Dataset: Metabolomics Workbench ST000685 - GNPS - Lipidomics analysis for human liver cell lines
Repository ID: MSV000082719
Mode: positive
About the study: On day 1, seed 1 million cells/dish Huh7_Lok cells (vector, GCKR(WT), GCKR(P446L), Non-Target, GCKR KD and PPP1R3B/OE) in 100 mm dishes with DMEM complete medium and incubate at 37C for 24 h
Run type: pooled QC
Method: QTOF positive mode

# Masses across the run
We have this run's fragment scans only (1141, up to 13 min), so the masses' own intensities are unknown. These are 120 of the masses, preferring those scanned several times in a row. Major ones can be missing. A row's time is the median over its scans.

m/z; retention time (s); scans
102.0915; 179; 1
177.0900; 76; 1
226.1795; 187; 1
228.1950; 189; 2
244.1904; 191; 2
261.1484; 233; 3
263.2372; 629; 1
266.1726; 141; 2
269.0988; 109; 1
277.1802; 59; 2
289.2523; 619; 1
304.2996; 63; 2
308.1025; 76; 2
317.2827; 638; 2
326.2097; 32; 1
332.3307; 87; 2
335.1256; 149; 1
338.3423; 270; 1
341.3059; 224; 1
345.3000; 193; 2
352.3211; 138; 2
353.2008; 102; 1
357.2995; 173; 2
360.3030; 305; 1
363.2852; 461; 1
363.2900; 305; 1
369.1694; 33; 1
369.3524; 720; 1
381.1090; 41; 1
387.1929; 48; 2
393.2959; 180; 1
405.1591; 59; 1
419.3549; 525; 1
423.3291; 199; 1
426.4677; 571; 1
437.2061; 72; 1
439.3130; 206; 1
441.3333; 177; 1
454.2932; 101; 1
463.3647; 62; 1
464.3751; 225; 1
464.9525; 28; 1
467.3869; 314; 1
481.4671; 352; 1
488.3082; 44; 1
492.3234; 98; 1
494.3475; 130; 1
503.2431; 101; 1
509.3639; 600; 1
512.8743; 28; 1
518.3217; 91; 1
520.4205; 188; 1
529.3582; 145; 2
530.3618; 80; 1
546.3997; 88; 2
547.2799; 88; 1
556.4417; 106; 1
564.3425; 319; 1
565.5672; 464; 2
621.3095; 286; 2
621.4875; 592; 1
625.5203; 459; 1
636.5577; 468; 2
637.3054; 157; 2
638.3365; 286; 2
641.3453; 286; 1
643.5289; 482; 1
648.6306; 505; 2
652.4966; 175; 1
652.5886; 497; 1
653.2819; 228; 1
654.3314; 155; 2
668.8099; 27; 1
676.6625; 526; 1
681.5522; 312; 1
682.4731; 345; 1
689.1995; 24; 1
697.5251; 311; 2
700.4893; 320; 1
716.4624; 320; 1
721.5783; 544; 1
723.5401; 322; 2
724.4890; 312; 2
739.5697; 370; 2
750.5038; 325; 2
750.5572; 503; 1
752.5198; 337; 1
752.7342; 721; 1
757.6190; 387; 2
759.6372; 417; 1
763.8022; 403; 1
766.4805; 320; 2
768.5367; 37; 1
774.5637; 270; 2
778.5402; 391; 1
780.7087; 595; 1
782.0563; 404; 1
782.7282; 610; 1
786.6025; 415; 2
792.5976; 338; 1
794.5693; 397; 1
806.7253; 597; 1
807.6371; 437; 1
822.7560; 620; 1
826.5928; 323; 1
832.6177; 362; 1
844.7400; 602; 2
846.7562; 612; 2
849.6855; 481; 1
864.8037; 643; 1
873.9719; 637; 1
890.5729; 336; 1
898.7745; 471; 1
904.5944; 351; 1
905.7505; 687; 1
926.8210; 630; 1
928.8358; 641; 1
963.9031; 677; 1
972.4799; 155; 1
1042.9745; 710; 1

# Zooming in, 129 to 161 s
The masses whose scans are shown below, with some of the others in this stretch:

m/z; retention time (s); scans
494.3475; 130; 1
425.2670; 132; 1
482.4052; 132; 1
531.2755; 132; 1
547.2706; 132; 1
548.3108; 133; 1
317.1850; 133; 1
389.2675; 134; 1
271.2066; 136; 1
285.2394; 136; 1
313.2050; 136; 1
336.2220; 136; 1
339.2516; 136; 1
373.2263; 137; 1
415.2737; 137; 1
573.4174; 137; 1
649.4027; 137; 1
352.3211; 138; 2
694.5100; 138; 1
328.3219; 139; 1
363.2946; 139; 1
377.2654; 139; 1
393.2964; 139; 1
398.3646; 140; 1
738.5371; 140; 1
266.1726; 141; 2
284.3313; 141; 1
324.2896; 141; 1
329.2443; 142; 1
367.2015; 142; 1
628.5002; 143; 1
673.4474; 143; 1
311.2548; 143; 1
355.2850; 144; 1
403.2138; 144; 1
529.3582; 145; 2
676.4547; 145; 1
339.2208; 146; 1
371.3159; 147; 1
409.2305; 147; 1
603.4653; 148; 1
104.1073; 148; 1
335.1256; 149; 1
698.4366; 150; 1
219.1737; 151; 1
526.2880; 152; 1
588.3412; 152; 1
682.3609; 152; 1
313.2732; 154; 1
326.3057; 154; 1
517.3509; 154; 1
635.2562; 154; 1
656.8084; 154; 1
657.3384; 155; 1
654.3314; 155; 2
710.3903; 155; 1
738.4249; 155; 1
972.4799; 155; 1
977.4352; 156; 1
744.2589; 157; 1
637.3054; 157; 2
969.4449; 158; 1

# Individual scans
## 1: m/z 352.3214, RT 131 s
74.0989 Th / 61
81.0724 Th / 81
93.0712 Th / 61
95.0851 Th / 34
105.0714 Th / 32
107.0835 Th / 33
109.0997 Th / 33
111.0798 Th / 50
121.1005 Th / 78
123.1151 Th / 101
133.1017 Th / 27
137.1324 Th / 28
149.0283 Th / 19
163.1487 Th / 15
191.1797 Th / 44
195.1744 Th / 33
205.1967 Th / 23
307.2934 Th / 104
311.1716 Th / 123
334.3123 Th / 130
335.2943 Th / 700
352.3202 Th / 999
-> Ion C22H42NO2+, likely [M+H]+ of C22H41NO2; structure open.
Annotated peaks: 352.3202 = precursor; 335.2943 = C22H39O2+ (loss of NH3); 334.3123 = C22H40NO+ (loss of H2O); 195.1744 = C13H23O+; 191.1797 = C14H23+; 121.1005 = C9H13+; 111.0798 = C7H11O+; 95.0851 = C7H11+; 93.0712 = C7H9+

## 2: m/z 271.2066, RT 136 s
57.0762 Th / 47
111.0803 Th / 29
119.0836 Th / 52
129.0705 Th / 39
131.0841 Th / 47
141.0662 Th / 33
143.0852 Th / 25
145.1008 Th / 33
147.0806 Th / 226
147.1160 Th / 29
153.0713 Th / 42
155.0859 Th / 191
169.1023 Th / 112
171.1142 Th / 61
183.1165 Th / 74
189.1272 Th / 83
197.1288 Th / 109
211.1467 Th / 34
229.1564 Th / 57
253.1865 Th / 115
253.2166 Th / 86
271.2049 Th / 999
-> Tentative composition C19H27O+.
Annotated peaks: 271.2049 = precursor; 211.1467 = C16H19+ (loss of C3H8O); 189.1272 = C13H17O+ (loss of C6H10); 183.1165 = C14H15+ (loss of C5H12O); 169.1023 = C13H13+; 155.0859 = C12H11+; 147.1160 = C11H15+; 147.0806 = C10H11O+; 145.1008 = C11H13+; 143.0852 = C11H11+; 131.0841 = C10H11+; 129.0705 = C10H9+; 111.0803 = C7H11O+

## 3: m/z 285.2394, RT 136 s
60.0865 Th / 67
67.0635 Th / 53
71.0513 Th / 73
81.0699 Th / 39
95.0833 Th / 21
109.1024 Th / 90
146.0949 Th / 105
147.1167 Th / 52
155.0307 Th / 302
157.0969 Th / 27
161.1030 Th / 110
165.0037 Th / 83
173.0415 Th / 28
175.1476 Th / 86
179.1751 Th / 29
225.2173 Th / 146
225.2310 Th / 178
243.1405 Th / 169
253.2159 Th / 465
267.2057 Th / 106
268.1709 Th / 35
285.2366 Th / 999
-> Neutral losses: C2H4O2 to 225.2173. Fragments with one fitting formula: 109.1024 C8H13+, 81.0699 C6H9+.

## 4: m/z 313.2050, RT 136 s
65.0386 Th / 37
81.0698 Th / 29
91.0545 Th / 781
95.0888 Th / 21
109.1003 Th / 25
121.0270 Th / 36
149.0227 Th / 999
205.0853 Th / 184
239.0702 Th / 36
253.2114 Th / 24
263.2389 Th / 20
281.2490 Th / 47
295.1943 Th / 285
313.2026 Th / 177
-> Neutral losses: H2O to 295.1943. Fragments with one fitting formula: 91.0545 C7H7+.

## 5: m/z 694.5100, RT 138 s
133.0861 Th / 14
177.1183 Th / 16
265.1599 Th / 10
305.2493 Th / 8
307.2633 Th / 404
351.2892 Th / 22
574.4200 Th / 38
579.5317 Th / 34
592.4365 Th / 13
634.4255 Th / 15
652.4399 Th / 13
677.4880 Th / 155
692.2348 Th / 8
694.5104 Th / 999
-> Tentative composition C36H72NO11+.
Structure candidates for C36H68O11 [M+NH4]+, most likely first: CCCCCC=CCC=CCCCCCCCC(=O)OCCOCCOCCOCCOCCOCCOCCOCCOCCO (in silico): 20%; not listed: 80%
Annotated peaks: 694.5104 = precursor; 677.4880 = C36H69O11+ (loss of NH3); 351.2892 = C22H39O3+; 307.2633 = C20H35O2+

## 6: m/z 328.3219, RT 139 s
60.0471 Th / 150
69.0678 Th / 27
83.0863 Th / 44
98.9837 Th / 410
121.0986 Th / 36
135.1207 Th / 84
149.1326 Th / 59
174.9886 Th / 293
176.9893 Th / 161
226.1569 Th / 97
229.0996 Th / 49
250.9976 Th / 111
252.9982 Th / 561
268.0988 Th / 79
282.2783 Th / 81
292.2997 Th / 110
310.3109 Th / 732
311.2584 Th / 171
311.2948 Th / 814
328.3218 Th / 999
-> Ion formula C20H42NO2+; adduct and structure open.

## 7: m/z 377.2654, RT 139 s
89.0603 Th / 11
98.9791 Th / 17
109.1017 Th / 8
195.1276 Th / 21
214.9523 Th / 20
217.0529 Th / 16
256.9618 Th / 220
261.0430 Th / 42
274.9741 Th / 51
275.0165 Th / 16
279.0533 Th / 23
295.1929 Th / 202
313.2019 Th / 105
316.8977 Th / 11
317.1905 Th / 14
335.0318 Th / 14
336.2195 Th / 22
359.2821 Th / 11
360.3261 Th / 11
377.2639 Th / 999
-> Ion formula C21H38NaO4+; adduct and structure open. Another ion of the same compound would help confirm this.

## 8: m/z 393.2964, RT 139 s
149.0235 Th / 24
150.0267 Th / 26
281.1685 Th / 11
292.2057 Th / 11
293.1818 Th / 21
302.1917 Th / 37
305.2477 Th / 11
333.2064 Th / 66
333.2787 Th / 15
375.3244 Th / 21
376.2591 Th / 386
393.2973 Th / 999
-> Tentative composition C22H42NaO4+. Another ion of the same compound would help confirm this.

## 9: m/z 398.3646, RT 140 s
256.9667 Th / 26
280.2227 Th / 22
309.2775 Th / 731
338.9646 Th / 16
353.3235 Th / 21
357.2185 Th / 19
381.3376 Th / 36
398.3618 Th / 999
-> Ion formula C24H48NO3+; adduct and structure open. Likely class: Fatty Acyls. A better scan would help confirm this.
Structure candidates for C24H48NO3 [M]+, most likely first: CCCCCCCCC=CCCCCCCCC(=O)OCC[N+](C)(C)CCO: 12%; not listed: 88%
Annotated peaks: 398.3618 = precursor; 381.3376 = C24H45O3+ (loss of NH3); 309.2775 = C20H37O2+ (loss of C4H11NO)

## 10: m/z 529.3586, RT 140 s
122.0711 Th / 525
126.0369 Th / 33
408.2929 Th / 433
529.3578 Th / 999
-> Ion C30H49N4O2S+, likely [M]+ of C30H49N4O2S; structure open.
Structure candidates for C30H49N4O2S [M]+, most likely first: CCCCCCCCC=CCCCCCCCC(=O)OCCc1sc[n+](Cc2cnc(C)nc2N)c1C (in silico): 14%; not listed: 86%
Annotated peaks: 529.3578 = precursor; 126.0369 = C6H8NS+; 122.0711 = C6H8N3+

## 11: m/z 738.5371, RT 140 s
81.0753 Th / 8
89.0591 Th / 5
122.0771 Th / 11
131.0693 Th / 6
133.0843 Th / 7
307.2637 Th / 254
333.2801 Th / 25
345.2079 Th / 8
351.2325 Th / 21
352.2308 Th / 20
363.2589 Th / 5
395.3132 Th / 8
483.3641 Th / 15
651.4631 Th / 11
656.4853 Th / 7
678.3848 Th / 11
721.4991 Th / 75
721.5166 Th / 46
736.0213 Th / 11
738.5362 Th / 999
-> Likely CCCCCC=CCC=CCCCCCCCC(=O)OCCOCCOCCOCCOCCOCCOCCOCCOCCOCCO or a close isomer (C38H72O12, [M+NH4]+).
Annotated peaks: 738.5362 = precursor; 651.4631 = C34H67O11+ (loss of C4H9NO); 352.2308 = C16H34NO7+; 351.2325 = C24H31O2+; 333.2801 = C22H37O2+; 307.2637 = C20H35O2+

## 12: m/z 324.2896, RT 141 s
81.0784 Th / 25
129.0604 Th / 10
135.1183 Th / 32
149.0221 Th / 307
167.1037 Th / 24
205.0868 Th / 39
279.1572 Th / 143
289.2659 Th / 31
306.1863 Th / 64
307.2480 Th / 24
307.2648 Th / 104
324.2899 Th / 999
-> Tentative composition C20H38NO2+. This spectrum alone may not be enough to confirm it.

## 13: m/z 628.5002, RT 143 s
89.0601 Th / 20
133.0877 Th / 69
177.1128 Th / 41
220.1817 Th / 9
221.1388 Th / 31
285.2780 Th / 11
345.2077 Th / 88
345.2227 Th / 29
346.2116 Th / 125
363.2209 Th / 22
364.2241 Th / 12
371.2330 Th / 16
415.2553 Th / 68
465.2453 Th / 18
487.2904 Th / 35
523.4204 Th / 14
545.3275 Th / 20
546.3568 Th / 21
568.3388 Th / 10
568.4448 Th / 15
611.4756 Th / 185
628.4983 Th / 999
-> Tentative composition C32H70NO10+.
Annotated peaks: 628.4983 = precursor; 611.4756 = C32H67O10+ (loss of NH3); 568.4448 = C29H62NO9+ (loss of C3H8O); 523.4204 = C28H59O8+; 415.2553 = C18H39O10+; 285.2780 = C18H37O2+; 221.1388 = C10H21O5+; 177.1128 = C8H17O4+; 89.0601 = C4H9O2+

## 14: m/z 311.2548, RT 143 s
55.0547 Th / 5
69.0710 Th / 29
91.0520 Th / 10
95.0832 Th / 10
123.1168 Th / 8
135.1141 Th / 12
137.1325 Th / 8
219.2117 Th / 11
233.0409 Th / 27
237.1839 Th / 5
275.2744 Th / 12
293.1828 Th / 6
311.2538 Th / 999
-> Fragments with one fitting formula: 69.0710 C5H9+, 55.0547 C4H7+.

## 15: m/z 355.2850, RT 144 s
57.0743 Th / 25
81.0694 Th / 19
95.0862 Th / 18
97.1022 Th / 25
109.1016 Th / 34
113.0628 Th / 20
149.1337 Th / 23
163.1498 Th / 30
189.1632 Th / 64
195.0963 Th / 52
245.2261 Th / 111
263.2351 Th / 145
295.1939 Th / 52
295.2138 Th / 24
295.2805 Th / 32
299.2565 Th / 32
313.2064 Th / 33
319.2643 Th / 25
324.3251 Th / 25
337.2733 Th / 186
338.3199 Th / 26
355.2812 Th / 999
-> Ion C21H39O4+, likely [M+H]+ of C21H38O4; structure open.
Annotated peaks: 355.2812 = precursor; 337.2733 = C21H37O3+ (loss of H2O); 319.2643 = C21H35O2+ (loss of 2 H2O); 299.2565 = C18H35O3+ (loss of C3H4O); 263.2351 = C18H31O+ (loss of C3H8O3); 245.2261 = C18H29+; 189.1632 = C14H21+; 149.1337 = C11H17+; 109.1016 = C8H13+; 97.1022 = C7H13+; 95.0862 = C7H11+; 81.0694 = C6H9+

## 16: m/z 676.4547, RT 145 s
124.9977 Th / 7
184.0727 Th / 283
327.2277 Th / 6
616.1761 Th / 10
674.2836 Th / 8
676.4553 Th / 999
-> Ion C35H67NO9P+, likely [M+H]+ of C35H66NO9P; structure open. Likely class: Glycerophospholipids.
Annotated peaks: 676.4553 = precursor; 184.0727 = C5H15NO4P+

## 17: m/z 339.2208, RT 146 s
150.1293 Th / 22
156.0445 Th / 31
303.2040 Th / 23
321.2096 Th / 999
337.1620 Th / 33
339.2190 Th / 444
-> Neutral losses: H2O to 321.2096. Tentative formulas, best first: C15H36N2O2PS+, score 0.34; C17H31N4OS+, score 0.11.

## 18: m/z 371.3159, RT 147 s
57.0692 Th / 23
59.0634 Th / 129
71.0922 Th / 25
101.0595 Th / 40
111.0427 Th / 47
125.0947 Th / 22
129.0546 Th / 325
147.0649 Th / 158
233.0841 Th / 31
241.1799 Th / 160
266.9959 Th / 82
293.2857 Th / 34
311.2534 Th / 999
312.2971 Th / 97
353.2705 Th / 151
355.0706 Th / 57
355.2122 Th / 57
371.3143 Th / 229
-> Ion formula C22H43O4+; adduct and structure open.

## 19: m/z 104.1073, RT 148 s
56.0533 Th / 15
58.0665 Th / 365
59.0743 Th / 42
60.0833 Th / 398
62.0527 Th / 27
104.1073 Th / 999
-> Ion formula C5H14NO+; adduct and structure open. Likely class: Organonitrogen compounds. A better scan would help confirm this.
Annotated peaks: 104.1073 = precursor; 58.0665 = C3H8N+ (loss of C2H6O)

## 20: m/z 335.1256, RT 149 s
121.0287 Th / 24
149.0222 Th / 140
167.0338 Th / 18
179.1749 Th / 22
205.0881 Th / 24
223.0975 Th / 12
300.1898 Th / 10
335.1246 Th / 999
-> Likely Benzyl butyl phthalate, CCCCOC(=O)c1ccccc1C(=O)OCc1ccccc1 or a close isomer (C19H20O4, [M+Na]+). Likely class: Benzene and substituted derivatives. Another ion of the same compound would help confirm this.
Annotated peaks: 335.1246 = precursor; 223.0975 = C12H15O4+; 167.0338 = C8H7O4+; 121.0287 = C7H5O2+

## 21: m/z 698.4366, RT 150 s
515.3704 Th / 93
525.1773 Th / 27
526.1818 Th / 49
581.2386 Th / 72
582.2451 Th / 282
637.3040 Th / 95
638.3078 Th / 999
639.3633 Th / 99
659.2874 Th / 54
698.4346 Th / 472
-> Appears at about the same time as scan 16, and together they fit one molecule, C35H66NO9P, as [M+H]+ there and [M+Na]+ here. The ion is then C35H66NNaO9P+.

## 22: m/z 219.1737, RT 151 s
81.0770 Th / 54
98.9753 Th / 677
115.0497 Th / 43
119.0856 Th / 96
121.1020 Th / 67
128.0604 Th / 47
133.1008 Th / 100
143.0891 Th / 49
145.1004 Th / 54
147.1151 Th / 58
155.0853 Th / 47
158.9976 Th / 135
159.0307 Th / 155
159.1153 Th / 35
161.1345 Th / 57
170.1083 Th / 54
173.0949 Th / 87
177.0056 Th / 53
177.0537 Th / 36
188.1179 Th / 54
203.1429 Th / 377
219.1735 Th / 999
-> Fragments with one fitting formula: 121.1020 C9H13+, 119.0856 C9H11+.

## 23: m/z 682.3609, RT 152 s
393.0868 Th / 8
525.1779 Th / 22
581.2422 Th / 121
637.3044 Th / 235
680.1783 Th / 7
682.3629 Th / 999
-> Neutral losses: C2H7N to 637.3044. Tentative formulas, best first: C38H52NO10+, score 0.11.

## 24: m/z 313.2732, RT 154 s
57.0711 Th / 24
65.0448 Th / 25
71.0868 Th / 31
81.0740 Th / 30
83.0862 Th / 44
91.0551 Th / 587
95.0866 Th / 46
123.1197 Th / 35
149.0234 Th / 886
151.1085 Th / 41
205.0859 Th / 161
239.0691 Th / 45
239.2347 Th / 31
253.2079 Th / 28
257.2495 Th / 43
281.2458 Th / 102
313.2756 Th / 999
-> Tentative composition C19H37O3+. A better scan would help confirm this.

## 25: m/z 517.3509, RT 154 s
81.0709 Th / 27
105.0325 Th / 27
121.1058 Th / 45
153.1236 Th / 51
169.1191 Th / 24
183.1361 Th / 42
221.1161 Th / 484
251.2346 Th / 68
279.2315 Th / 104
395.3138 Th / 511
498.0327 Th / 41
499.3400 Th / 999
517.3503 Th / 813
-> Ion C26H54KO7+, likely [M+K]+ of C26H54O7; structure open. Another ion of the same compound would help confirm this.
Annotated peaks: 517.3503 = precursor; 499.3400 = C26H52KO6+ (loss of H2O); 395.3138 = C24H43O4+; 279.2315 = C18H31O2+; 251.2346 = C17H31O+

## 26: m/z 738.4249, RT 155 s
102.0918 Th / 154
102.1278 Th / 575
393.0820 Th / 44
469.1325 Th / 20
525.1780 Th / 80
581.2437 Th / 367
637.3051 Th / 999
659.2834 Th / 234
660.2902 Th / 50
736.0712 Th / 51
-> Fragments with one fitting formula: 102.1278 C6H16N+. Tentative formulas, best first: C35H64NO15+, score 0.15.

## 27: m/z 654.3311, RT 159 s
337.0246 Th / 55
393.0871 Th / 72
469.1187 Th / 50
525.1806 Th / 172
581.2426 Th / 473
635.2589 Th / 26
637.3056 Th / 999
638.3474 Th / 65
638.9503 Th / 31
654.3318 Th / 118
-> [M+NH4]+ of C33H50O8P2; best candidate, uncertain: CC(C)(C)c1ccc(OP2(=O)OCC3(CO2)COP(=O)(Oc2ccc(C(C)(C)C)cc2C(C)(C)C)OC3)c(C(C)(C)C)c1.
Structure candidates for C33H50O8P2 [M+NH4]+, most likely first: CC(C)(C)c1ccc(OP2(=O)OCC3(CO2)COP(=O)(Oc2ccc(C(C)(C)C)cc2C(C)(C)C)OC3)c(C(C)(C)C)c1: 63%; not listed: 37%
Annotated peaks: 654.3318 = precursor; 637.3056 = C33H51O8P2+ (loss of NH3); 581.2426 = C29H43O8P2+ (loss of C4H11N); 525.1806 = C25H35O8P2+; 469.1187 = C21H27O8P2+; 393.0871 = C15H23O8P2+

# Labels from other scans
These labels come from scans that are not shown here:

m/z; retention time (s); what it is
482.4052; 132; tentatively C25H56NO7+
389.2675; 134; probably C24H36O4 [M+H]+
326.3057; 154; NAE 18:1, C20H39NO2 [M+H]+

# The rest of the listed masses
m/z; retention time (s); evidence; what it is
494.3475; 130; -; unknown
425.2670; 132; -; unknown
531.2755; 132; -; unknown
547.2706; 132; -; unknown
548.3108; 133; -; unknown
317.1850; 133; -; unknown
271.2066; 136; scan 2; tentatively C19H27O+
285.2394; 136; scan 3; unknown
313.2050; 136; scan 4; unknown
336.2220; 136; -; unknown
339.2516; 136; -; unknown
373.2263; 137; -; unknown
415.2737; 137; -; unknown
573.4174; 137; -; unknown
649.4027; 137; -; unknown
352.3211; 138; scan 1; probably C22H41NO2 [M+H]+
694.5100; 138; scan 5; tentatively C36H72NO11+
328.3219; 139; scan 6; probably C20H42NO2+
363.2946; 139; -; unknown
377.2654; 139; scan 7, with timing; probably [M+Na]+ of the molecule that gives 355.2850 (C21H38O4)
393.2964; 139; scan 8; tentatively C22H42NaO4+
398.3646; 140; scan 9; probably C24H48NO3+
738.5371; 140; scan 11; likely CCCCCC=CCC=CCCCCCCCC(=O)OCCOCCOCCOCCOCCOCCOCCOCCOCCOCCO or an isomer, C38H72O12 [M+NH4]+, usually a lab contaminant
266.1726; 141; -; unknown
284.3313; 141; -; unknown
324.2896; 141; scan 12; tentatively C20H38NO2+
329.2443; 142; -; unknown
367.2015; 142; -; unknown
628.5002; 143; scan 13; tentatively C32H70NO10+
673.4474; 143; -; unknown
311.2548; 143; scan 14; unknown
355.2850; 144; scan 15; probably C21H38O4 [M+H]+
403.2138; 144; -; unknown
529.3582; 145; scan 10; probably C30H49N4O2S [M]+
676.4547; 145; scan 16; probably C35H66NO9P [M+H]+
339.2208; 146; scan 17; unknown
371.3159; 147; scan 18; probably C22H43O4+
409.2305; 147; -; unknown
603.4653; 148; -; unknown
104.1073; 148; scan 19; probably C5H14NO+
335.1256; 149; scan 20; likely Benzyl butyl phthalate or an isomer, C19H20O4 [M+Na]+, usually a lab contaminant
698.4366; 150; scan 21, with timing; probably [M+Na]+ of the molecule that gives 676.4547 (C35H66NO9P)
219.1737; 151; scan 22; unknown
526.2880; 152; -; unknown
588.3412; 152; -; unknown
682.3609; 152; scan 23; unknown
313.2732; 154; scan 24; tentatively C19H37O3+
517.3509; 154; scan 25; probably C26H54O7 [M+K]+
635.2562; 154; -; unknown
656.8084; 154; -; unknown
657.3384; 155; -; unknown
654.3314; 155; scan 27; tentatively CC(C)(C)c1ccc(OP2(=O)OCC3(CO2)COP(=O)(Oc2ccc(C(C)(C)C)cc2C(C)(C)C)OC3)c(C(C)(C)C)c1, C33H50O8P2 [M+NH4]+, usually a lab contaminant
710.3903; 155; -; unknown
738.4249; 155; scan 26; unknown
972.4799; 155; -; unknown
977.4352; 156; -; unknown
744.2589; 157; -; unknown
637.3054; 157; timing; probably [M+H]+ of the molecule that gives 654.3314 (C33H50O8P2), usually a lab contaminant
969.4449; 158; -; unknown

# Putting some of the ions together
- At 144 s, 2 masses probably come from one molecule, C21H38O4: 355.2850 [M+H]+ and 377.2654 [M+Na]+.
- At 145 s, 2 masses probably come from one molecule, C35H66NO9P: 676.4547 [M+H]+ and 698.4366 [M+Na]+.
- At 155 s, 2 masses probably come from one molecule, tentatively CC(C)(C)c1ccc(OP2(=O)OCC3(CO2)COP(=O)(Oc2ccc(C(C)(C)C)cc2C(C)(C)C)OC3)c(C(C)(C)C)c1 (C33H50O8P2), usually a lab contaminant: 654.3314 [M+NH4]+ and 637.3054 [M+H]+.